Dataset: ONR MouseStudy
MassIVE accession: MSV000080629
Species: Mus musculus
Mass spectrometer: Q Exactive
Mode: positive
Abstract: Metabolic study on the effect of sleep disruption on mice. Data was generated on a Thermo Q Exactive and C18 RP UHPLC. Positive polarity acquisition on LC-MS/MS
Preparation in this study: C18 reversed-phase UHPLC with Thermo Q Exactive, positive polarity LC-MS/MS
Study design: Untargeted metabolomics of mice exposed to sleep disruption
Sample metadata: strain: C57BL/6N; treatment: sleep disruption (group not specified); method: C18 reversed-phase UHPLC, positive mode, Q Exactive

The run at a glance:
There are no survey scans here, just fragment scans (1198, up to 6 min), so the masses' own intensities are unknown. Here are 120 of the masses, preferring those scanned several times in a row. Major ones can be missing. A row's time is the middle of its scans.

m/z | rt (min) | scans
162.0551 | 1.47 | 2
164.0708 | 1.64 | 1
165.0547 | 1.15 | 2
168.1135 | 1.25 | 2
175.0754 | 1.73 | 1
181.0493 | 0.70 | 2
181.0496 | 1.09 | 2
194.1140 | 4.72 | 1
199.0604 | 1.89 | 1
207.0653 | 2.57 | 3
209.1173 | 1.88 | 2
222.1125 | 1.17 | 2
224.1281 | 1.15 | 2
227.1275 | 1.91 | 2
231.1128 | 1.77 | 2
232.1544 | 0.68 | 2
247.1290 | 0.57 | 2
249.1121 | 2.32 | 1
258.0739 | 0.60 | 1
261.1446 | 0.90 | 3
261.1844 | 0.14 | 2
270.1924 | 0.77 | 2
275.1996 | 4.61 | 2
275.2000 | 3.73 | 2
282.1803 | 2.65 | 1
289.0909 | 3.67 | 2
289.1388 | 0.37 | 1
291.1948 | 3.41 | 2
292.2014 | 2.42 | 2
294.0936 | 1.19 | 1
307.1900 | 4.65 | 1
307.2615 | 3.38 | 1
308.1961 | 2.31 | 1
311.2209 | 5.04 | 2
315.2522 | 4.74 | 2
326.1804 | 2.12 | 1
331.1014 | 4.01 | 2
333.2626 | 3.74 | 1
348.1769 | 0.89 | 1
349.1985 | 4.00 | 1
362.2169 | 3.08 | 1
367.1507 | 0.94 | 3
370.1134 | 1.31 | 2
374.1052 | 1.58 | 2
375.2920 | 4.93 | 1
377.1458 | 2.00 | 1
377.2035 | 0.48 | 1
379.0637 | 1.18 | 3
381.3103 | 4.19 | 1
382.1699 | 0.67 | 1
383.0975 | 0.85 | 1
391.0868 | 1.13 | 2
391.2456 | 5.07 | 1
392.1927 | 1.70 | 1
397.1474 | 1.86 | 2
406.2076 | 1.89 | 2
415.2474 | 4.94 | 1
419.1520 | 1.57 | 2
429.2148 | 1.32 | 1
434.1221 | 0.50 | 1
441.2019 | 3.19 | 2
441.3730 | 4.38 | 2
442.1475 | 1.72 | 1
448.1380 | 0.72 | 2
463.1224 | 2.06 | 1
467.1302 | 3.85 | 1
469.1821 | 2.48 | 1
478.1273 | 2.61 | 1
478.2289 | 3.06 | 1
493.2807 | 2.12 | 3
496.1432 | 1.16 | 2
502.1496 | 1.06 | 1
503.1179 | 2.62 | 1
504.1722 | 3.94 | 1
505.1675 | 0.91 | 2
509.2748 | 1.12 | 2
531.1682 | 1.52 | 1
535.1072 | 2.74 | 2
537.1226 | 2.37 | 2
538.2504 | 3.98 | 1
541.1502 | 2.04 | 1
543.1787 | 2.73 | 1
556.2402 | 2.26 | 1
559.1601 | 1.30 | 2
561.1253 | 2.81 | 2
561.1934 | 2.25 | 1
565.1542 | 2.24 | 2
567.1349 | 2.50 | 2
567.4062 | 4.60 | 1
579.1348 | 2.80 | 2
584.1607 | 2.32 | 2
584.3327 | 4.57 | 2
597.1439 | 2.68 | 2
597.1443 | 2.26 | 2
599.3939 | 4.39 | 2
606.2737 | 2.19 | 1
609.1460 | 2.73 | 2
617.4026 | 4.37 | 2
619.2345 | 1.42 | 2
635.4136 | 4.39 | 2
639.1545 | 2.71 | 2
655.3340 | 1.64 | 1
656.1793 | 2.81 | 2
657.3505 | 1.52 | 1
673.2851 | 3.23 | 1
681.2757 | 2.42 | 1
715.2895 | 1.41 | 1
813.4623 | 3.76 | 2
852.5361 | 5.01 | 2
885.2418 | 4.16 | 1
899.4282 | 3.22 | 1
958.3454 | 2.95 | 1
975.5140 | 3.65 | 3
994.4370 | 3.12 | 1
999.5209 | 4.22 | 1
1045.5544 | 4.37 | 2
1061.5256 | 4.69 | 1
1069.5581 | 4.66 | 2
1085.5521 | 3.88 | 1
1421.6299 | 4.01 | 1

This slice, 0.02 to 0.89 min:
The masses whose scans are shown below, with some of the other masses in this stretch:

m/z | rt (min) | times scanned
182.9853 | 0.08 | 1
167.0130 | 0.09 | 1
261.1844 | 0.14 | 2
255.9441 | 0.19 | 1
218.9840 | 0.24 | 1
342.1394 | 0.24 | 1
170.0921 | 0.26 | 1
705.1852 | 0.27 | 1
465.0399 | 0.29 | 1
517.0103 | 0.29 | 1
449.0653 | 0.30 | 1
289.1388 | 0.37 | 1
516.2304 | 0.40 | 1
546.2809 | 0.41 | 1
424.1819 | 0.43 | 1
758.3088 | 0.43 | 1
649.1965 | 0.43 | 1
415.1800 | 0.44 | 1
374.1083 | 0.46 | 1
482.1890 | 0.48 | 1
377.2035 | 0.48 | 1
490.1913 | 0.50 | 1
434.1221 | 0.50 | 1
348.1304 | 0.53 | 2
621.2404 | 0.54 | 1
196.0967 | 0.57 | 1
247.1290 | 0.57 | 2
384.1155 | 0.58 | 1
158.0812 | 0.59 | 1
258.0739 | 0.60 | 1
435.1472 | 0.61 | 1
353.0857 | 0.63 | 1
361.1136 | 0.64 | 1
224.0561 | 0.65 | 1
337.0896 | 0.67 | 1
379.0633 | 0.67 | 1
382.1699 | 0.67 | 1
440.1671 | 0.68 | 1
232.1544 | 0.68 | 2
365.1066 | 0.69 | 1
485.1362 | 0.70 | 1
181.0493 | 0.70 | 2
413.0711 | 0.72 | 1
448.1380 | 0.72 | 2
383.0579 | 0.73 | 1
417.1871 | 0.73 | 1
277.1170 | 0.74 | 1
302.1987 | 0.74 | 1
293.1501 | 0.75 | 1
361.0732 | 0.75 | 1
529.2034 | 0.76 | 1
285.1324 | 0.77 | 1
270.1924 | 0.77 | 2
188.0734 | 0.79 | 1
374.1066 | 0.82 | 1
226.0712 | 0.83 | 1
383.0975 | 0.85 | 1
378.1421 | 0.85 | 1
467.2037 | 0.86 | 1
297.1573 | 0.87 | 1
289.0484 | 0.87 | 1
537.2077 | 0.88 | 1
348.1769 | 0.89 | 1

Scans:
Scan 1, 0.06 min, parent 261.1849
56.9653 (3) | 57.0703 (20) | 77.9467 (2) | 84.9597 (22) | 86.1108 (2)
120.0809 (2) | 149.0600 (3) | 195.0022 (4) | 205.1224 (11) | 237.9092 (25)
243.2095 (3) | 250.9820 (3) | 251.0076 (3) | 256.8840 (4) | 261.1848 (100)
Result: Best ion formula, uncertain: C17H25O2+. This scan alone may not settle the call.

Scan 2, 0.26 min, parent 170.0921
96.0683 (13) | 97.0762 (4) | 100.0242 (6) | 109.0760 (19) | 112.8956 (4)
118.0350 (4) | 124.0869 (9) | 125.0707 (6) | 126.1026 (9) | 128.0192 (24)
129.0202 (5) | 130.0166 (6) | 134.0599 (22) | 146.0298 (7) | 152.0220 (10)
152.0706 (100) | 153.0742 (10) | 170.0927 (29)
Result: Best ion formula, uncertain: C7H12N3O2+. Possibly formed in the source. Some main peaks are unassigned, so the spectrum may be mixed.

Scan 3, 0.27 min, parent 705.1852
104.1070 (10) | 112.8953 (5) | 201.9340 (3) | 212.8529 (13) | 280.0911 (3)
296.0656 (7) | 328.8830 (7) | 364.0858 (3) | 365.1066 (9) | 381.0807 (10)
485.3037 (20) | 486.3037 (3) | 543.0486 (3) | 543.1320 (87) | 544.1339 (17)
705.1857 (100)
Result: Neutral losses: C6H10O5 to 543.1320, C12H20O10 to 381.0807. Fragments with one fitting formula: 104.1070 C5H14NO+.

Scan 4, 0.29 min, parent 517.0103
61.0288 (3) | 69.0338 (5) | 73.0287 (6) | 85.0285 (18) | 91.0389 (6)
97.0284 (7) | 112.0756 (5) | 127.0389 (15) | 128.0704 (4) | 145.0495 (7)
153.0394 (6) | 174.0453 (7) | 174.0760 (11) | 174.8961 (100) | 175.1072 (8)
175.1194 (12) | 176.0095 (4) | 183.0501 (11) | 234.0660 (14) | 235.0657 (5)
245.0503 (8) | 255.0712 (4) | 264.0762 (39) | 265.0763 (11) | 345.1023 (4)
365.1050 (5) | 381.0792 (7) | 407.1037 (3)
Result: Fragments with one fitting formula: 97.0284 C5H5O2+, 91.0389 C3H7O3+, 85.0285 C4H5O2+, 73.0287 C3H5O2+, 69.0338 C4H5O+.

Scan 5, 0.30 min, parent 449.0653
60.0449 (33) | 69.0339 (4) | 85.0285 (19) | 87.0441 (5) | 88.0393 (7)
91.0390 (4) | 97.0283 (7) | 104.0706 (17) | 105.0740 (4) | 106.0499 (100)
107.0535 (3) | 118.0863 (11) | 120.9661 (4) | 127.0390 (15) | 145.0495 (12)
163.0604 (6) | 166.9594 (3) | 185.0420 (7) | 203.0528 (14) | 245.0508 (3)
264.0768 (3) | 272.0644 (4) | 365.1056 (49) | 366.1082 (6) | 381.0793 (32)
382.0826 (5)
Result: Fragments with one fitting formula: 118.0863 C5H12NO2+, 106.0499 C3H8NO3+, 104.0706 C4H10NO2+, 88.0393 C3H6NO2+, 85.0285 C4H5O2+, 60.0449 C2H6NO+.

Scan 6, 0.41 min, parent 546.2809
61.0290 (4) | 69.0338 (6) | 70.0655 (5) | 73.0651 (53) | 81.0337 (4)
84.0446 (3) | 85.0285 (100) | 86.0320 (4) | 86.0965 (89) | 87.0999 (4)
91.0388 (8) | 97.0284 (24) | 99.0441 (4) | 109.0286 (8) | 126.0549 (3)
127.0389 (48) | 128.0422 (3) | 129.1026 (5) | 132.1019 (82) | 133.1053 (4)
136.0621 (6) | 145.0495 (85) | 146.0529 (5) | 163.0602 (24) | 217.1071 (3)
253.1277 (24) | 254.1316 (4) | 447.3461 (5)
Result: Fragments with one fitting formula: 132.1019 C6H14NO2+, 129.1026 C6H13N2O+, 109.0286 C6H5O2+, 97.0284 C5H5O2+, 91.0388 C3H7O3+, 86.0965 C5H12N+, 85.0285 C4H5O2+, 73.0651 C4H9O+, 69.0338 C4H5O+. Often a marker: 86.0965 (leucine or isoleucine immonium); isomers are possible. Ranked ion formulas (unconfirmed): C28H40N3O8+ 0.17.

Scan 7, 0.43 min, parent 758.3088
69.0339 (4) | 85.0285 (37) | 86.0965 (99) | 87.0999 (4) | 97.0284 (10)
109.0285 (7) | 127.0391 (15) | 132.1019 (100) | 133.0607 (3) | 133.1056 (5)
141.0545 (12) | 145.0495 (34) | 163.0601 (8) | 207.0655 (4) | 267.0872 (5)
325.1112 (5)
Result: Ranked ion formulas (unconfirmed): C31H52NO20+ 0.52. Assuming C31H52NO20+: fragments: 325.1112 C12H21O10+, 267.0872 C13H15O6+, 163.0601 C6H11O5+, 145.0495 C6H9O4+, 141.0545 C7H9O3+, 109.0285 C6H5O2+, 97.0284 C5H5O2+, 85.0285 C4H5O2+.

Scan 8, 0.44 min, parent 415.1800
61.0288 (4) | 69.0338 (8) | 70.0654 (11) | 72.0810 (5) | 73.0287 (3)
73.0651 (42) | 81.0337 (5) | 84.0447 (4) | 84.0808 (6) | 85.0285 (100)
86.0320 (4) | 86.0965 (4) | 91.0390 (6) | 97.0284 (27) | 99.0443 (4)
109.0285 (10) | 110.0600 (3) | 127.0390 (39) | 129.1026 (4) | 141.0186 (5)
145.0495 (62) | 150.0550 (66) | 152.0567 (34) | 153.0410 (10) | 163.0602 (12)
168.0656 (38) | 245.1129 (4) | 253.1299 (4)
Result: Fragments with one fitting formula: 168.0656 C8H10NO3+, 109.0285 C6H5O2+, 97.0284 C5H5O2+, 91.0390 C3H7O3+, 85.0285 C4H5O2+, 84.0808 C5H10N+, 73.0651 C4H9O+, 70.0654 C4H8N+, 69.0338 C4H5O+.

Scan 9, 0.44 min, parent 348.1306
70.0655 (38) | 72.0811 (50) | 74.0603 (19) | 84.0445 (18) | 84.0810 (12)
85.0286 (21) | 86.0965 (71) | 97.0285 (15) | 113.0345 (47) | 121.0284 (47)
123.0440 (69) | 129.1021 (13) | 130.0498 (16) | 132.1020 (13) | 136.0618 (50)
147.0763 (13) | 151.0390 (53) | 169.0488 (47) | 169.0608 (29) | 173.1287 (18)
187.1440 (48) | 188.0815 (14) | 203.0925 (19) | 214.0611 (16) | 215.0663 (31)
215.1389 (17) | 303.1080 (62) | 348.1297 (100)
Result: Best ion formula, uncertain: C14H22NO9+. This scan alone may not settle the call.
Assigned peaks:
85.0286 C4H5O2+
97.0285 C5H5O2+
121.0284 C7H5O2+
123.0440 C7H7O2+
151.0390 C8H7O3+
169.0488 C8H9O4+
203.0925 C9H15O5+
303.1080 C13H19O8+
348.1297 C14H22NO9+ precursor

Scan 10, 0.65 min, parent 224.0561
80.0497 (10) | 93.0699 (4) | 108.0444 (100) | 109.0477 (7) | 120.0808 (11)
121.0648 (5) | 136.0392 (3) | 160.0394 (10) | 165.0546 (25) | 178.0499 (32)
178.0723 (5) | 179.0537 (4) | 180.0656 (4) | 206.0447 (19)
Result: Likely formula C10H9NO5 ([M+H]+, ion C10H10NO5+).
Possible structures for C10H9NO5 [M+H]+ (probability):
O=Cc1ccc2n1C(CC(=O)O)C(=O)OC2 (in silico) 9%
O=C1C=CC(=NC(CC(=O)O)C(=O)O)C=C1 (in silico) 4%
none of these 87%
Assigned peaks:
80.0497 C5H6N+
93.0699 C7H9+
108.0444 C6H6NO+
121.0648 C8H9O+
160.0394 C9H6NO2+
165.0546 C9H9O3+
178.0499 C9H8NO3+
180.0656 C9H10NO3+
206.0447 C10H8NO4+

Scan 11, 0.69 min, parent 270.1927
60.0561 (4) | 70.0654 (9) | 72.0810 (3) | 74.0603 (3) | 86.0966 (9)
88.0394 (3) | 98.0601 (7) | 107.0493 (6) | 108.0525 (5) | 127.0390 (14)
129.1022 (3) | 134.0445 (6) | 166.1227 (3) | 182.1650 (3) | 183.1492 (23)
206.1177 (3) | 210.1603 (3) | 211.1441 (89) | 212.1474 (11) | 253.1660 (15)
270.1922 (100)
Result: Tentatively cyclo(L-Leu-Arg), CC(C)CC1NC(=O)C(CCCNC(=N)N)NC1=O or a related isomer (C12H23N5O2, [M+H]+). Class: Carboxylic acids and derivatives.
Possible structures for C12H23N5O2 [M+H]+ (probability):
cyclo(L-Leu-Arg), CC(C)CC1NC(=O)C(CCCNC(=N)N)NC1=O 36%
CCC(C)C1NC(=O)C(CCCNC(=N)N)NC1=O (in silico) 8%
none of these 56%
Assigned peaks:
70.0654 C4H8N+
86.0966 C5H12N+
98.0601 C5H8NO+
107.0493 C7H7O+
183.1492 C10H19N2O+
211.1441 C11H19N2O2+
253.1660 C12H21N4O2+
270.1922 C12H24N5O2+ precursor

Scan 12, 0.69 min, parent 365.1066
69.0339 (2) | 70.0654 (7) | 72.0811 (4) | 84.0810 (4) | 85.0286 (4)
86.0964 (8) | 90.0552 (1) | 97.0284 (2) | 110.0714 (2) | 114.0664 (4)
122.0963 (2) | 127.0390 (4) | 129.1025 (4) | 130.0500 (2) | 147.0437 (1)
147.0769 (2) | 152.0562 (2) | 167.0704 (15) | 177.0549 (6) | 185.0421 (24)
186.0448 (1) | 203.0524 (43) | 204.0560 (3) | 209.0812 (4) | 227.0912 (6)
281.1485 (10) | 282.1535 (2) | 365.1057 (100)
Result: Fragments with one fitting formula: 129.1025 C6H13N2O+, 86.0964 C5H12N+, 85.0286 C4H5O2+, 84.0810 C5H10N+, 72.0811 C4H10N+, 70.0654 C4H8N+. Often a marker: 86.0964 (leucine or isoleucine immonium), 70.0654 (proline immonium); isomers are possible.

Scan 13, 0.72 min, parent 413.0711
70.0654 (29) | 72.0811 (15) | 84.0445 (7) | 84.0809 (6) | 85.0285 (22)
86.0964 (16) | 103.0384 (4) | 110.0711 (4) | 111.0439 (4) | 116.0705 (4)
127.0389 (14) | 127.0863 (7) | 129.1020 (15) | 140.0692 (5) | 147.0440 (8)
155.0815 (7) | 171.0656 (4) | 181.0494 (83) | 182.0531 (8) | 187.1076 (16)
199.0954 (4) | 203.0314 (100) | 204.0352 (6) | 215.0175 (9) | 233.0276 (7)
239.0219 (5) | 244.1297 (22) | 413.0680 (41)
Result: Fragments with one fitting formula: 155.0815 C7H11N2O2+, 86.0964 C5H12N+, 85.0285 C4H5O2+, 84.0809 C5H10N+, 84.0445 C4H6NO+, 72.0811 C4H10N+, 70.0654 C4H8N+. Often a marker: 86.0964 (leucine or isoleucine immonium), 70.0654 (proline immonium); isomers are possible. Ranked ion formulas (unconfirmed): C11H18N4O11P+ 0.12.

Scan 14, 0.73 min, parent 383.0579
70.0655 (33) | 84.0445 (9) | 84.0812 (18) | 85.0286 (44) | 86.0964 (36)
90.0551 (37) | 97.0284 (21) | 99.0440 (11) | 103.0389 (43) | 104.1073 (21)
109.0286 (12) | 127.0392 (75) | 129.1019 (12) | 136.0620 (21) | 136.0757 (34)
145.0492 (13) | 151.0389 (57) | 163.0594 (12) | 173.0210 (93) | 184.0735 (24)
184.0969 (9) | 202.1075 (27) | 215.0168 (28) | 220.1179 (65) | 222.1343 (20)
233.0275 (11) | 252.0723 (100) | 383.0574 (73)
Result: Fragments with one fitting formula: 136.0757 C8H10NO+, 109.0286 C6H5O2+, 104.1073 C5H14NO+, 103.0389 C4H7O3+, 97.0284 C5H5O2+, 90.0551 C3H8NO2+, 86.0964 C5H12N+, 85.0286 C4H5O2+, 84.0812 C5H10N+, 84.0445 C4H6NO+, 70.0655 C4H8N+. Often a marker: 136.0757 (tyrosine immonium), 104.1073 (choline), 84.0812 (lysine or pipecolate immonium); isomers are possible.

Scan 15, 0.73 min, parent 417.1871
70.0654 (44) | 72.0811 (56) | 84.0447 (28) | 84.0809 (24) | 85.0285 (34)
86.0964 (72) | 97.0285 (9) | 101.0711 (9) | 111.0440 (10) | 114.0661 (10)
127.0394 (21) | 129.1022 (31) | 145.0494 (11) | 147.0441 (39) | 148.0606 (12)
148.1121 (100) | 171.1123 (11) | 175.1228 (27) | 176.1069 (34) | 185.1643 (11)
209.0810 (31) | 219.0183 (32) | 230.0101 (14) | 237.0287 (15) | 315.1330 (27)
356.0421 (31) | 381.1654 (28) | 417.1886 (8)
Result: Neutral losses: 2 H2O to 381.1654. Fragments with one fitting formula: 148.1121 C10H14N+, 129.1022 C6H13N2O+, 114.0661 C4H8N3O+, 101.0711 C4H9N2O+, 97.0285 C5H5O2+, 86.0964 C5H12N+, 85.0285 C4H5O2+, 84.0809 C5H10N+, 84.0447 C4H6NO+, 72.0811 C4H10N+, 70.0654 C4H8N+. Often a marker: 86.0964 (leucine or isoleucine immonium), 84.0809 (lysine or pipecolate immonium), 84.0447 (glutamate or glutamine fragment); isomers are possible. Ranked ion formulas (unconfirmed): C18H29N2O9+ 0.31; C19H33N2O4S2+ 0.17.

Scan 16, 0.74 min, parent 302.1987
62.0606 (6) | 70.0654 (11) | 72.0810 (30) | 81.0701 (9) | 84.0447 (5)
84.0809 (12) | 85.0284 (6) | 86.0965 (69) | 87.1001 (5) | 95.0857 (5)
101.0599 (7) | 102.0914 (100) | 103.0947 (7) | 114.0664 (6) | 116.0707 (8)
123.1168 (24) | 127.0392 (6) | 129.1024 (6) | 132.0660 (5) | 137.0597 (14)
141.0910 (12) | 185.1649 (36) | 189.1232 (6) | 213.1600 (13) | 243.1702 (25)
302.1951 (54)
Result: Fragments with one fitting formula: 129.1024 C6H13N2O+, 123.1168 C9H15+, 102.0914 C5H12NO+, 101.0599 C5H9O2+, 95.0857 C7H11+, 86.0965 C5H12N+, 85.0284 C4H5O2+, 84.0809 C5H10N+, 81.0701 C6H9+, 72.0810 C4H10N+, 70.0654 C4H8N+, 62.0606 C2H8NO+. Often a marker: 86.0965 (leucine or isoleucine immonium); isomers are possible. Ranked ion formulas (unconfirmed): C14H29N3O2P+ 0.13.

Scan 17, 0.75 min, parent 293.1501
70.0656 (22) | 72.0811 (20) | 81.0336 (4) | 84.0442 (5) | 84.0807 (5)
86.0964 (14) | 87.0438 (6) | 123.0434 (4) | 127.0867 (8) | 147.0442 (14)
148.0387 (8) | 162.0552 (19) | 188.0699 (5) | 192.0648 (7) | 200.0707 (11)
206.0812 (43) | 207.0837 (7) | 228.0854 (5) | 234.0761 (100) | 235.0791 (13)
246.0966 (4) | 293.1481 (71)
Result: Neutral losses: C3H9N to 234.0761. Fragments with one fitting formula: 127.0867 C6H11N2O+, 87.0438 C4H7O2+, 86.0964 C5H12N+, 84.0442 C4H6NO+, 72.0811 C4H10N+, 70.0656 C4H8N+. Often a marker: 70.0656 (proline immonium); isomers are possible. Ranked ion formulas (unconfirmed): C15H21N2O4+ 0.20.

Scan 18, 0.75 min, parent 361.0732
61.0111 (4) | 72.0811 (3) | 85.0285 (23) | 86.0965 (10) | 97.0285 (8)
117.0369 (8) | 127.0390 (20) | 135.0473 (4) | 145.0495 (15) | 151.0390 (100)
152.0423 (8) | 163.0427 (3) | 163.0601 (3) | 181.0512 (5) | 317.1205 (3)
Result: Fragments with one fitting formula: 97.0285 C5H5O2+, 86.0965 C5H12N+, 85.0285 C4H5O2+. Ranked ion formulas (unconfirmed): C10H21N2O8S2+ 0.19.

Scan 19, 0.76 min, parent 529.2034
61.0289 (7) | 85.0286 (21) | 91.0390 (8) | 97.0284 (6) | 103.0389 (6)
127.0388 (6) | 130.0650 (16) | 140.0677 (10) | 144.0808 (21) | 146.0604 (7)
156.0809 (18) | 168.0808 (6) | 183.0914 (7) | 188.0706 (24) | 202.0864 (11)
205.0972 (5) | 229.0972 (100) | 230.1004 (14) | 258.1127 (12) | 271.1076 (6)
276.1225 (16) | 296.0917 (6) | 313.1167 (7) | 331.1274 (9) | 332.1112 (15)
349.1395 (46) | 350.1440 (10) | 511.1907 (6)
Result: Likely formula C23H32N2O12 ([M+H]+, ion C23H33N2O12+).
Assigned peaks:
61.0289 C2H5O2+
85.0286 C4H5O2+
91.0390 C3H7O3+
97.0284 C5H5O2+
103.0389 C4H7O3+
130.0650 C9H8N+
144.0808 C10H10N+
146.0604 C9H8NO+
156.0809 C11H10N+
168.0808 C12H10N+
183.0914 C12H11N2+
188.0706 C11H10NO2+
202.0864 C12H12NO2+
205.0972 C11H13N2O2+
229.0972 C13H13N2O2+
258.1127 C15H16NO3+
271.1076 C15H15N2O3+
276.1225 C15H18NO4+
331.1274 C17H19N2O5+
332.1112 C17H18NO6+
349.1395 C17H21N2O6+
511.1907 C23H31N2O11+

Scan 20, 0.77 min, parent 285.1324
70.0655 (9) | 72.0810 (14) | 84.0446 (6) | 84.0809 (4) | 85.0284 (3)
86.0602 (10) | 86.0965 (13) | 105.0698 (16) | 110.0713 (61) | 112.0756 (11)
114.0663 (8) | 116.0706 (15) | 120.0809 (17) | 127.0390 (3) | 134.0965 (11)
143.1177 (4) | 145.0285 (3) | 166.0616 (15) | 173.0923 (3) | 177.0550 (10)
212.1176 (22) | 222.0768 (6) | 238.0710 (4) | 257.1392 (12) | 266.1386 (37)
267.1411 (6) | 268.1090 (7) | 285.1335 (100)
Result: Tentatively CYCLO(-HIS-PHE), O=C1NC(Cc2cnc[nH]2)C(=O)NC1Cc1ccccc1 or a related isomer (C15H16N4O2, [M+H]+).
Assigned peaks:
70.0655 C4H8N+
72.0810 C4H10N+
84.0446 C4H6NO+
84.0809 C5H10N+
85.0284 C4H5O2+
86.0602 C4H8NO+
86.0965 C5H12N+
105.0698 C8H9+
110.0713 C5H8N3+
114.0663 C4H8N3O+
116.0706 C5H10NO2+
120.0809 C8H10N+
134.0965 C9H12N+
145.0285 C9H5O2+
166.0616 C7H8N3O2+
212.1176 C13H14N3+
257.1392 C14H17N4O+
268.1090 C15H14N3O2+
285.1335 C15H17N4O2+ precursor

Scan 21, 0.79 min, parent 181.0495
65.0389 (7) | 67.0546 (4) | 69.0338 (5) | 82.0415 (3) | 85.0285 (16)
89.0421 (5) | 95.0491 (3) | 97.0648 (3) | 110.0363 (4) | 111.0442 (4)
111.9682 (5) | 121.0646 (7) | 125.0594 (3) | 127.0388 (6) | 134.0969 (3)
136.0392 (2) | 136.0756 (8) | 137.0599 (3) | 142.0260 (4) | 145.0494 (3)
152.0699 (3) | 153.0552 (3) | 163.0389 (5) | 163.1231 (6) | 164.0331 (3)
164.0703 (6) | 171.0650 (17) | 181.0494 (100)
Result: Neutral losses: H2O to 163.0389, CO to 153.0552, CO2 to 137.0599, C3H2O3 to 95.0491. Fragments with one fitting formula: 153.0552 C8H9O3+, 111.0442 C6H7O2+, 95.0491 C6H7O+, 85.0285 C4H5O2+, 69.0338 C4H5O+, 67.0546 C5H7+, 65.0389 C5H5+.

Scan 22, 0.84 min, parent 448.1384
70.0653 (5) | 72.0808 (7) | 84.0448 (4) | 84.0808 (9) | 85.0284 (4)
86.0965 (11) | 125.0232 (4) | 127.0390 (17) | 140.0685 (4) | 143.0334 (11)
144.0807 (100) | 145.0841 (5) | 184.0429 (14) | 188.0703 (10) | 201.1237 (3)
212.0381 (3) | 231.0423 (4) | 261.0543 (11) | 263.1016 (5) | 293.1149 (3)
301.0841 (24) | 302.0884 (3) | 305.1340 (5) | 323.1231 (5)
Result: Likely formula C17H25N3O9S ([M+H]+, ion C17H26N3O9S+). This scan alone may not settle the call.
Assigned peaks:
70.0653 C4H8N+
72.0808 C4H10N+
84.0448 C4H6NO+
84.0808 C5H10N+
85.0284 C4H5O2+
86.0965 C5H12N+
143.0334 C6H7O4+
144.0807 C10H10N+
184.0429 C8H10NO2S+
188.0703 C11H10NO2+
261.0543 C9H13N2O5S+
263.1016 C13H15N2O4+
301.0841 C12H17N2O5S+
305.1340 C12H21N2O7+
323.1231 C15H19N2O6+

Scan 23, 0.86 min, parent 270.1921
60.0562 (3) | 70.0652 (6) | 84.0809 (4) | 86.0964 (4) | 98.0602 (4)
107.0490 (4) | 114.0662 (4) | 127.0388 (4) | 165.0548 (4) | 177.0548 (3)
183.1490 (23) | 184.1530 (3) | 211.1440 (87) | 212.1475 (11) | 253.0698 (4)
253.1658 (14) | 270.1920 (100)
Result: Tentatively cyclo(L-Leu-Arg), CC(C)CC1NC(=O)C(CCCNC(=N)N)NC1=O or a related isomer (C12H23N5O2, [M+H]+). Class: Carboxylic acids and derivatives.
Possible structures for C12H23N5O2 [M+H]+ (probability):
cyclo(L-Leu-Arg), CC(C)CC1NC(=O)C(CCCNC(=N)N)NC1=O 36%
CCC(C)C1NC(=O)C(CCCNC(=N)N)NC1=O (in silico) 8%
none of these 56%
Assigned peaks:
70.0652 C4H8N+
84.0809 C5H10N+
86.0964 C5H12N+
98.0602 C5H8NO+
107.0490 C7H7O+
114.0662 C4H8N3O+
183.1490 C10H19N2O+
211.1440 C11H19N2O2+
253.1658 C12H21N4O2+
270.1920 C12H24N5O2+ precursor

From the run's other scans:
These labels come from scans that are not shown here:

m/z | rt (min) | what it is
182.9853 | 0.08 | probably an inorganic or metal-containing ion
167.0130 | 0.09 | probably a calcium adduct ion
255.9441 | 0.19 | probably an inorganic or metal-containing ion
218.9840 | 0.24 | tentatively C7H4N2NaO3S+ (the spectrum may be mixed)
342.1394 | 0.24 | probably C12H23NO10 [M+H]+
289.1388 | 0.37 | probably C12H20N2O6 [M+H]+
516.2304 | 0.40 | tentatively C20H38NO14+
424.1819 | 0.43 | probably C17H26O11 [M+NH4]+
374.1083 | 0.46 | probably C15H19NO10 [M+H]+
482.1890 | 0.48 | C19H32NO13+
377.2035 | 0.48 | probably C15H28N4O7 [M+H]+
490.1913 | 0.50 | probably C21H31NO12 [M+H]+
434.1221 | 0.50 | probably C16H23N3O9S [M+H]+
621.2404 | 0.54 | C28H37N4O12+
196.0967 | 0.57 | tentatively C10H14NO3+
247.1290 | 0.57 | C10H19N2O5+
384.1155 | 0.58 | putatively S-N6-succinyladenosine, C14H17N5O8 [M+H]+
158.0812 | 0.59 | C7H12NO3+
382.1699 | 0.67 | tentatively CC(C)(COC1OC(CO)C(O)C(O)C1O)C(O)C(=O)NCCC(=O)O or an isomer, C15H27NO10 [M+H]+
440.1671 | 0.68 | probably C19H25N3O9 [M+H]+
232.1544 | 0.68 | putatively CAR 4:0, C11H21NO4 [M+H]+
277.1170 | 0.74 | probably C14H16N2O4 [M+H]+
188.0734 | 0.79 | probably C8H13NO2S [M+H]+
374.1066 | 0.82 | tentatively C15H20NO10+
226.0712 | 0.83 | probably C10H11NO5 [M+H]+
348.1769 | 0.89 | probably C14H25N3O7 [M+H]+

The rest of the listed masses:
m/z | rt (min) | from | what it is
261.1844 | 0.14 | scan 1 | tentatively C17H25O2+
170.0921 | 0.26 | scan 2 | tentatively C7H12N3O2+ (the spectrum may be mixed)
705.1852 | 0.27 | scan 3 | no label
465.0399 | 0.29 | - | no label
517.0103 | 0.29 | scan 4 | no label
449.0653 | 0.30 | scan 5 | no label
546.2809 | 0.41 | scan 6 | no label
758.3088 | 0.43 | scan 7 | no label
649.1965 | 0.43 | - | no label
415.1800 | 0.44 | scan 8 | no label
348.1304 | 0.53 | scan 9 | tentatively C14H22NO9+
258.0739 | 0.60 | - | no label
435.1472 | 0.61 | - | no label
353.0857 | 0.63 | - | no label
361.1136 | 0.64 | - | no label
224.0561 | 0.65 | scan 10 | probably C10H9NO5 [M+H]+
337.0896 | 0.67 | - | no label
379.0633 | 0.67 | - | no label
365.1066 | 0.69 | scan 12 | no label
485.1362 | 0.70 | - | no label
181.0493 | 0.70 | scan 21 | no label
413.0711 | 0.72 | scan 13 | no label
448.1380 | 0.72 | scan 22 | probably C17H25N3O9S [M+H]+
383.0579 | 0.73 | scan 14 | no label
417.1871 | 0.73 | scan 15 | no label
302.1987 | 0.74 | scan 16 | no label
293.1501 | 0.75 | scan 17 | no label
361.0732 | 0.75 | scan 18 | no label
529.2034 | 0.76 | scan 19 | probably C23H32N2O12 [M+H]+
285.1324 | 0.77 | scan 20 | tentatively CYCLO(-HIS-PHE) or an isomer, C15H16N4O2 [M+H]+
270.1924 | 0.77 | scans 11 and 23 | tentatively cyclo(L-Leu-Arg) or an isomer, C12H23N5O2 [M+H]+
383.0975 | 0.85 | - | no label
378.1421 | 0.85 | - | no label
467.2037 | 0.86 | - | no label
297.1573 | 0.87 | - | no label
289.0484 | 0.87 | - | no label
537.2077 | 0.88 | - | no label